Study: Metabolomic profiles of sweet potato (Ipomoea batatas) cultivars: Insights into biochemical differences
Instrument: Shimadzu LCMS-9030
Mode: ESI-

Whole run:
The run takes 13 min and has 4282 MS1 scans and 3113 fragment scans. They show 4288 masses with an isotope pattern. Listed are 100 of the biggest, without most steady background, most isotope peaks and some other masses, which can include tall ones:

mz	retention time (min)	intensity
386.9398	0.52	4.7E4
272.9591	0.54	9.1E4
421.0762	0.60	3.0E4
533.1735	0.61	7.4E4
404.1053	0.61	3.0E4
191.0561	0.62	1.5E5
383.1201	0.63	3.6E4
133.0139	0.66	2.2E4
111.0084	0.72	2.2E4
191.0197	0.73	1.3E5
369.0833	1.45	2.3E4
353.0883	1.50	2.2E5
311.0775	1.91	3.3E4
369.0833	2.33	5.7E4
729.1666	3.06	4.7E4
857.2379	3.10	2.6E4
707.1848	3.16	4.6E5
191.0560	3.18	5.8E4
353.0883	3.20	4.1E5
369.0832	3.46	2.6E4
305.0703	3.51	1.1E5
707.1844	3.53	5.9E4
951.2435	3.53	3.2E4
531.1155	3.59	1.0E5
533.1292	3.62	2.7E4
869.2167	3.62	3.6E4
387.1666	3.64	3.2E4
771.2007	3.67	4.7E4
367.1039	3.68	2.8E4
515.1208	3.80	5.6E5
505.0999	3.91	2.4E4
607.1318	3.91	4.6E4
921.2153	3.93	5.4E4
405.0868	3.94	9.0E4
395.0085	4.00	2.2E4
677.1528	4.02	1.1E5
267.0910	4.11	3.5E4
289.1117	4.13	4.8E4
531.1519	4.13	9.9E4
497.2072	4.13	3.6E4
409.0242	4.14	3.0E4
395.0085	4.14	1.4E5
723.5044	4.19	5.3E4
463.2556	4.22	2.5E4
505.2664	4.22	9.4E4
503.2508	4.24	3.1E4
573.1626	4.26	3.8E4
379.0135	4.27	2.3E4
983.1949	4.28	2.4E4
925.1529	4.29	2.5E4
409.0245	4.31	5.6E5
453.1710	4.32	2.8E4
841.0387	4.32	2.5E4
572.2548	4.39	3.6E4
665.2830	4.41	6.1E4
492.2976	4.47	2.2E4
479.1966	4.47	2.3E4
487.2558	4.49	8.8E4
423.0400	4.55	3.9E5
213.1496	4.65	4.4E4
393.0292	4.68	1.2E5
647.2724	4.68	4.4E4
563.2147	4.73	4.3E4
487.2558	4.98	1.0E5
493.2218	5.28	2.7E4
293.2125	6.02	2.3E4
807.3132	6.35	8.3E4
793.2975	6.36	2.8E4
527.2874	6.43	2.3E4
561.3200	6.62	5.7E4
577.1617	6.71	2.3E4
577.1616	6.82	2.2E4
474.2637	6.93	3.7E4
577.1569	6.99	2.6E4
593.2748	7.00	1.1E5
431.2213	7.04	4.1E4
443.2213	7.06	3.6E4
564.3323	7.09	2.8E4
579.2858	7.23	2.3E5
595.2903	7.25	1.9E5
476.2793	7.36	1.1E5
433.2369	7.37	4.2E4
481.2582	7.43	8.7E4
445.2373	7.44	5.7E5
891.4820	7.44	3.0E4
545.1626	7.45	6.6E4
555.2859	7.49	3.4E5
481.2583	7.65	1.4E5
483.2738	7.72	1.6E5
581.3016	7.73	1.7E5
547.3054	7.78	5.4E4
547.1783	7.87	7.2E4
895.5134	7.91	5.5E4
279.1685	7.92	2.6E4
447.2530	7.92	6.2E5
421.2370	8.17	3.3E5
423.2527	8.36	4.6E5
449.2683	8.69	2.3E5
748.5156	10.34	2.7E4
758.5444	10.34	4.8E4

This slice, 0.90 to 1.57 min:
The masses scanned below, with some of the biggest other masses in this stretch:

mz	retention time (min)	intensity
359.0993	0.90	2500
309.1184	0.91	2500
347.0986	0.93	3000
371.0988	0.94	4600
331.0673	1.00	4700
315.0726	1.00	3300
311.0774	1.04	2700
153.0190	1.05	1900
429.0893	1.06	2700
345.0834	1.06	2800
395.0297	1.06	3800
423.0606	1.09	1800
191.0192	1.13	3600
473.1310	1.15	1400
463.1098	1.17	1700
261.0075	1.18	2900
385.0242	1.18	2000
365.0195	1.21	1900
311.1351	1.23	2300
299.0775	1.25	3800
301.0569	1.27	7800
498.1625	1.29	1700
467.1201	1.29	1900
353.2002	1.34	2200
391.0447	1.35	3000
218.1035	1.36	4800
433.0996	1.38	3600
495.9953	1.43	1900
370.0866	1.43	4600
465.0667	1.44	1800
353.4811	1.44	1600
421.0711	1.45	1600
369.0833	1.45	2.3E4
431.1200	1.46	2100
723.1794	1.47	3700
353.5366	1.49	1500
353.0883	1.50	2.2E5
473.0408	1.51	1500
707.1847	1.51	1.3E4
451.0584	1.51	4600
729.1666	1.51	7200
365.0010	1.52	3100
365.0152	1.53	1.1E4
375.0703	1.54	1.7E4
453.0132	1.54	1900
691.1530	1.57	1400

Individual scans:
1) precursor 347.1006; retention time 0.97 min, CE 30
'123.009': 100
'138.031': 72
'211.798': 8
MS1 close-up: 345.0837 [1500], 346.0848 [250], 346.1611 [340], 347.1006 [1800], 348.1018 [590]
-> The ion is C14H19O10-. A better scan would help confirm this.

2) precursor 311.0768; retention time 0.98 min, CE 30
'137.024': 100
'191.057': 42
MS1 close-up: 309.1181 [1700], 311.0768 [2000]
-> Best ion formula, uncertain: C14H15O8-.
Annotated peaks: m/z 191.057 C7H11O6- loss of C7H4O2; m/z 137.024 C7H5O3- loss of C7H10O5

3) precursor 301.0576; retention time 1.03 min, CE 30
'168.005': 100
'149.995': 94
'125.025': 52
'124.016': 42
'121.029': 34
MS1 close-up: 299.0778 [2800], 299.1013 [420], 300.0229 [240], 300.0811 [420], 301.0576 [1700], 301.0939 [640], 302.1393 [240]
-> C12H13O9-; most likely C12H14O9 as [M-H]-. No structure assigned.
Annotated peaks: m/z 168.005 C7H4O5-•; m/z 125.025 C6H5O3- loss of C6H8O6; m/z 124.016 C6H4O3-•; m/z 121.029 C7H5O2- loss of C5H8O7

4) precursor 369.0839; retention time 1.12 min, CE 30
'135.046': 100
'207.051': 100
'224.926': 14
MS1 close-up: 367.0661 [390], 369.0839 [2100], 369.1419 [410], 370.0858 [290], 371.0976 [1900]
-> C16H17O10-; most likely C16H18O10 as [M-H]-. No structure assigned.
Ranked candidates for C16H18O10 [M-H]-: O=C(C=Cc1ccc(O)c(O)c1)OC1CC(O)(C(=O)O)C(O)C(O)C1O (0.21); O=C(C=Cc1ccc(O)c(O)c1)OC1C(O)C(O)CC(O)(C(=O)O)C1O (in silico) (0.09); not listed (0.70)
Annotated peaks: m/z 207.051 C7H11O7- loss of C9H6O3; m/z 135.046 C8H7O2-

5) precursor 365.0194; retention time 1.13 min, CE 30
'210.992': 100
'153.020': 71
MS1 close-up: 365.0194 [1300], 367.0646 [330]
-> The ion is C12H13O11S-.
Annotated peaks: m/z 210.992 C5H7O7S- loss of C7H6O4; m/z 153.020 C7H5O4-

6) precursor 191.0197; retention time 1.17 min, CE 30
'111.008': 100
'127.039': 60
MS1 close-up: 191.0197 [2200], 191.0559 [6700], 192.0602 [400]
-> C6H7O7-; most likely C6H8O7 as [M-H]-. No structure assigned. A better scan would help confirm this. The spectrum may be mixed.
Ranked candidates for C6H8O7 [M-H]-: Citric acid, O=C(O)CC(O)(CC(=O)O)C(=O)O (0.39); Glucaro-1,4-lactone, O=C1OC(C(O)C(=O)O)C(O)C1O (0.05); 4,5,6-trihydroxy-3-oxooxane-2-carboxylic acid, O=C(O)C1OC(O)C(O)C(O)C1=O (0.04); not listed (0.52)
Annotated peaks: m/z 111.008 C5H3O3- loss of CH4O4

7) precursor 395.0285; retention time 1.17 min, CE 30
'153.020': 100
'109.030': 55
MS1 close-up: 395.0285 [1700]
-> The ion is C13H15O12S-. A better scan would help confirm this.

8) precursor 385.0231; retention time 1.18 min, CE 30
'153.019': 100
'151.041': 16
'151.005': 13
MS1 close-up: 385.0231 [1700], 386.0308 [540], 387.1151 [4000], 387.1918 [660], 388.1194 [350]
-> Best ion formula, uncertain: C15H13O10S-. A better scan would help confirm this.
Annotated peaks: m/z 153.019 C7H5O4-

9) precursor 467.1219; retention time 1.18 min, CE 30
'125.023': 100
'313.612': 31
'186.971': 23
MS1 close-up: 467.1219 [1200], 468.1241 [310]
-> The ion is C21H23O12-. A better scan would help confirm this. Some main peaks are unassigned, so the spectrum may be mixed.

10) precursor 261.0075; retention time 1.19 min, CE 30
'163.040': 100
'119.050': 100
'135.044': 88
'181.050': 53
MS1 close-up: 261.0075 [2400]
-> C9H9O7S-; most likely C9H10O7S as [M-H]-. No structure assigned. A better scan would help confirm this.
Ranked candidates for C9H10O7S [M-H]-: Tichocarpol A, O=C(O)C(Cc1ccc(O)cc1)OS(=O)(=O)O (0.30); not listed (0.70)
Annotated peaks: m/z 181.050 C9H9O4- loss of SO3; m/z 163.040 C9H7O3- loss of H2O4S; m/z 135.044 C8H7O2- loss of CH2O5S; m/z 119.050 C8H7O- loss of CH2O6S

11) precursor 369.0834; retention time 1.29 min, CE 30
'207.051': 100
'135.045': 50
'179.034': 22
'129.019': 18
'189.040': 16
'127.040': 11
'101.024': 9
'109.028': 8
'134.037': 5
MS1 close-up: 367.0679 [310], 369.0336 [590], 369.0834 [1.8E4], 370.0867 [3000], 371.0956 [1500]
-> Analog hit: Chlorogenic Acid | O=C(C=Cc1ccc(O)c(O)c1)OC1CC(O)(C(=O)O)CC(O)C1O | [M-H]- | delta +15.9949 | +O. So [M-H]- of C16H18O10. Probably an extra oxygen (hydroxylated or oxidized form); the site is not known. The link is tentative.
Annotated peaks: m/z 207.051 C7H11O7- loss of C9H6O3; m/z 189.040 C7H9O6- loss of C9H8O4; m/z 135.045 C8H7O2-; m/z 127.040 C6H7O3-; m/z 101.024 C4H5O3-

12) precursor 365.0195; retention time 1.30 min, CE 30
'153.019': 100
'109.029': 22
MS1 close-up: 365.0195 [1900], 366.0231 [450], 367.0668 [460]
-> C12H13O11S-; most likely C12H14O11S as [M-H]-. No structure assigned. A better scan would help confirm this.
Annotated peaks: m/z 153.019 C7H5O4-; m/z 109.029 C6H5O2-

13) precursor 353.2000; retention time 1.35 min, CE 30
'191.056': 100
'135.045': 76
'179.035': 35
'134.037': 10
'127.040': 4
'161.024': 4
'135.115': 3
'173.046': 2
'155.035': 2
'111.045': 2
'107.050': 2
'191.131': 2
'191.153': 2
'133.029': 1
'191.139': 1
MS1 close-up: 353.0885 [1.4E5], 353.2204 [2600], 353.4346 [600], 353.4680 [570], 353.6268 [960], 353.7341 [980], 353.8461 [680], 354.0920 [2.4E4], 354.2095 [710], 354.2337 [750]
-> Ranked ion formulas (unconfirmed): C16H33O6S-, score 0.18. The spectrum may be mixed.

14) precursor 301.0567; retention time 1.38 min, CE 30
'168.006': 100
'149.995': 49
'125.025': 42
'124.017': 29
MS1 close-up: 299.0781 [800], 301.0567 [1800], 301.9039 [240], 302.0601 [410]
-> C12H13O9-; most likely C12H14O9 as [M-H]-. No structure assigned.
Annotated peaks: m/z 168.006 C7H4O5-•; m/z 125.025 C6H5O3- loss of C6H8O6; m/z 124.017 C6H4O3-•

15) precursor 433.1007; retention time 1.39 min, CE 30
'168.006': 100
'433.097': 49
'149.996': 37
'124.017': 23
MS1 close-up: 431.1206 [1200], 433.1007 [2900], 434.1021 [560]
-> Best ion formula, uncertain: C17H21O13-.
Annotated peaks: m/z 433.097 C17H21O13- (precursor); m/z 168.006 C7H4O5-•

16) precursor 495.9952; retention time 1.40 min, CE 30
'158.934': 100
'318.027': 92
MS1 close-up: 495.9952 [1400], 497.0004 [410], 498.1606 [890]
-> Reads as inorganic or metal-containing ion. A better scan would help confirm this.

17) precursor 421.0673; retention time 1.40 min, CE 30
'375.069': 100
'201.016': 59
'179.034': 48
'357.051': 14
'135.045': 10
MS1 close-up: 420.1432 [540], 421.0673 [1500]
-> Ranked ion formulas (unconfirmed): C12H23O12P2-, score 0.61. Under C12H23O12P2-: assigned product ions: 357.051 C11H19O9P2-, 201.016 C4H10O7P-, 179.034 C9H7O4-, 135.045 C8H7O2-. Mass differences fit CH2O2 + H2O to 357.051.

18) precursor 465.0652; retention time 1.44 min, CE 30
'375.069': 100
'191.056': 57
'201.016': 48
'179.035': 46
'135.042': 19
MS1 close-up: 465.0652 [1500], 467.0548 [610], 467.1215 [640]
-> Best ion formula, uncertain: C18H16F3O11-. This ion alone may not settle the call.
Annotated peaks: m/z 375.069 C16H14F3O7- loss of C2H2O4; m/z 191.056 C7H11O6-; m/z 135.042 C6H6F3-

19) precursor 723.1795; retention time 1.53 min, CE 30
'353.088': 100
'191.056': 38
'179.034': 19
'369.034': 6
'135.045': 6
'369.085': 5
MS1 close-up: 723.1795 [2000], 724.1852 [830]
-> Best ion formula, uncertain: C32H35O19-. Class: Organooxygen compounds.
Annotated peaks: m/z 353.088 C16H17O9-; m/z 191.056 C7H11O6-; m/z 179.034 C9H7O4-; m/z 135.045 C8H7O2-

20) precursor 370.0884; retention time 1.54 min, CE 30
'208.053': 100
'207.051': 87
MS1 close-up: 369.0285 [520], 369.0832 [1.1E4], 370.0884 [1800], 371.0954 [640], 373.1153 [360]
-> C16H17O10-; most likely C16H18O10 as [M-H]-. No structure assigned. The selected precursor is its M+1 isotope peak.

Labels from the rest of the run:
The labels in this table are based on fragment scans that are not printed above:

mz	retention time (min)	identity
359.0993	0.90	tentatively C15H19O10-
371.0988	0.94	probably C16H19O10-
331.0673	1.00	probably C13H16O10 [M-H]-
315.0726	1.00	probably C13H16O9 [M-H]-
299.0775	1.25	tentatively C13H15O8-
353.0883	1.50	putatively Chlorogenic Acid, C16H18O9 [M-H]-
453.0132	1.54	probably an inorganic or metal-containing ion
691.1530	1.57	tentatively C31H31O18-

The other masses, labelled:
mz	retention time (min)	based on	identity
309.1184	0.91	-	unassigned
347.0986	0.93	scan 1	probably C14H19O10-
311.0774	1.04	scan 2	tentatively C14H15O8-
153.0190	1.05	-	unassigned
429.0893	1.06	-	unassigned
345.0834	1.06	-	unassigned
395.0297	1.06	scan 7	probably C13H15O12S-
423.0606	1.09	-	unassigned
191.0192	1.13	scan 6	probably C6H8O7 [M-H]- (the spectrum may be mixed)
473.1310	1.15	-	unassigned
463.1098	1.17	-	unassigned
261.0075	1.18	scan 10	probably C9H10O7S [M-H]-
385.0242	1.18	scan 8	tentatively C15H13O10S-
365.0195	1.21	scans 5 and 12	probably C12H14O11S [M-H]-
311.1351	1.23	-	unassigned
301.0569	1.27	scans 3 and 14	probably C12H14O9 [M-H]-
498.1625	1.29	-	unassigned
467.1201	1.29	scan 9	probably C21H23O12- (the spectrum may be mixed)
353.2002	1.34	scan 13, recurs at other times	unassigned (perhaps background, or a peak's tail)
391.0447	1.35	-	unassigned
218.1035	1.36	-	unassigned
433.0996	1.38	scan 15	tentatively C17H21O13-
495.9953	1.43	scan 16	probably an inorganic or metal-containing ion
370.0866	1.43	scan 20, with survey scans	probably an isotope peak of 369.0833
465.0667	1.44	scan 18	tentatively C18H16F3O11-
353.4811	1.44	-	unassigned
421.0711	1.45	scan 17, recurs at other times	unassigned (perhaps background, or a peak's tail)
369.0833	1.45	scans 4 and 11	probably C16H18O10 [M-H]-
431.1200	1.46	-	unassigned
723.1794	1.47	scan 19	tentatively C32H35O19-
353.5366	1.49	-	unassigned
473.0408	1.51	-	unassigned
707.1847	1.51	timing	probably [2M-H]- of the molecule that gives 353.0883 (putatively Chlorogenic Acid)
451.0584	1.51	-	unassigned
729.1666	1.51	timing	probably [2M+Na-2H]- of the molecule that gives 353.0883 (putatively Chlorogenic Acid)
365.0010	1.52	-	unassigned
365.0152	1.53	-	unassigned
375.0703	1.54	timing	probably [M+Na-2H]- of the molecule that gives 353.0883 (putatively Chlorogenic Acid)

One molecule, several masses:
- At 1.50 min, 4 masses probably come from one molecule, putatively Chlorogenic Acid (C16H18O9): 353.0883 [M-H]-, 375.0703 [M+Na-2H]-, 707.1847 [2M-H]- and 729.1666 [2M+Na-2H]-.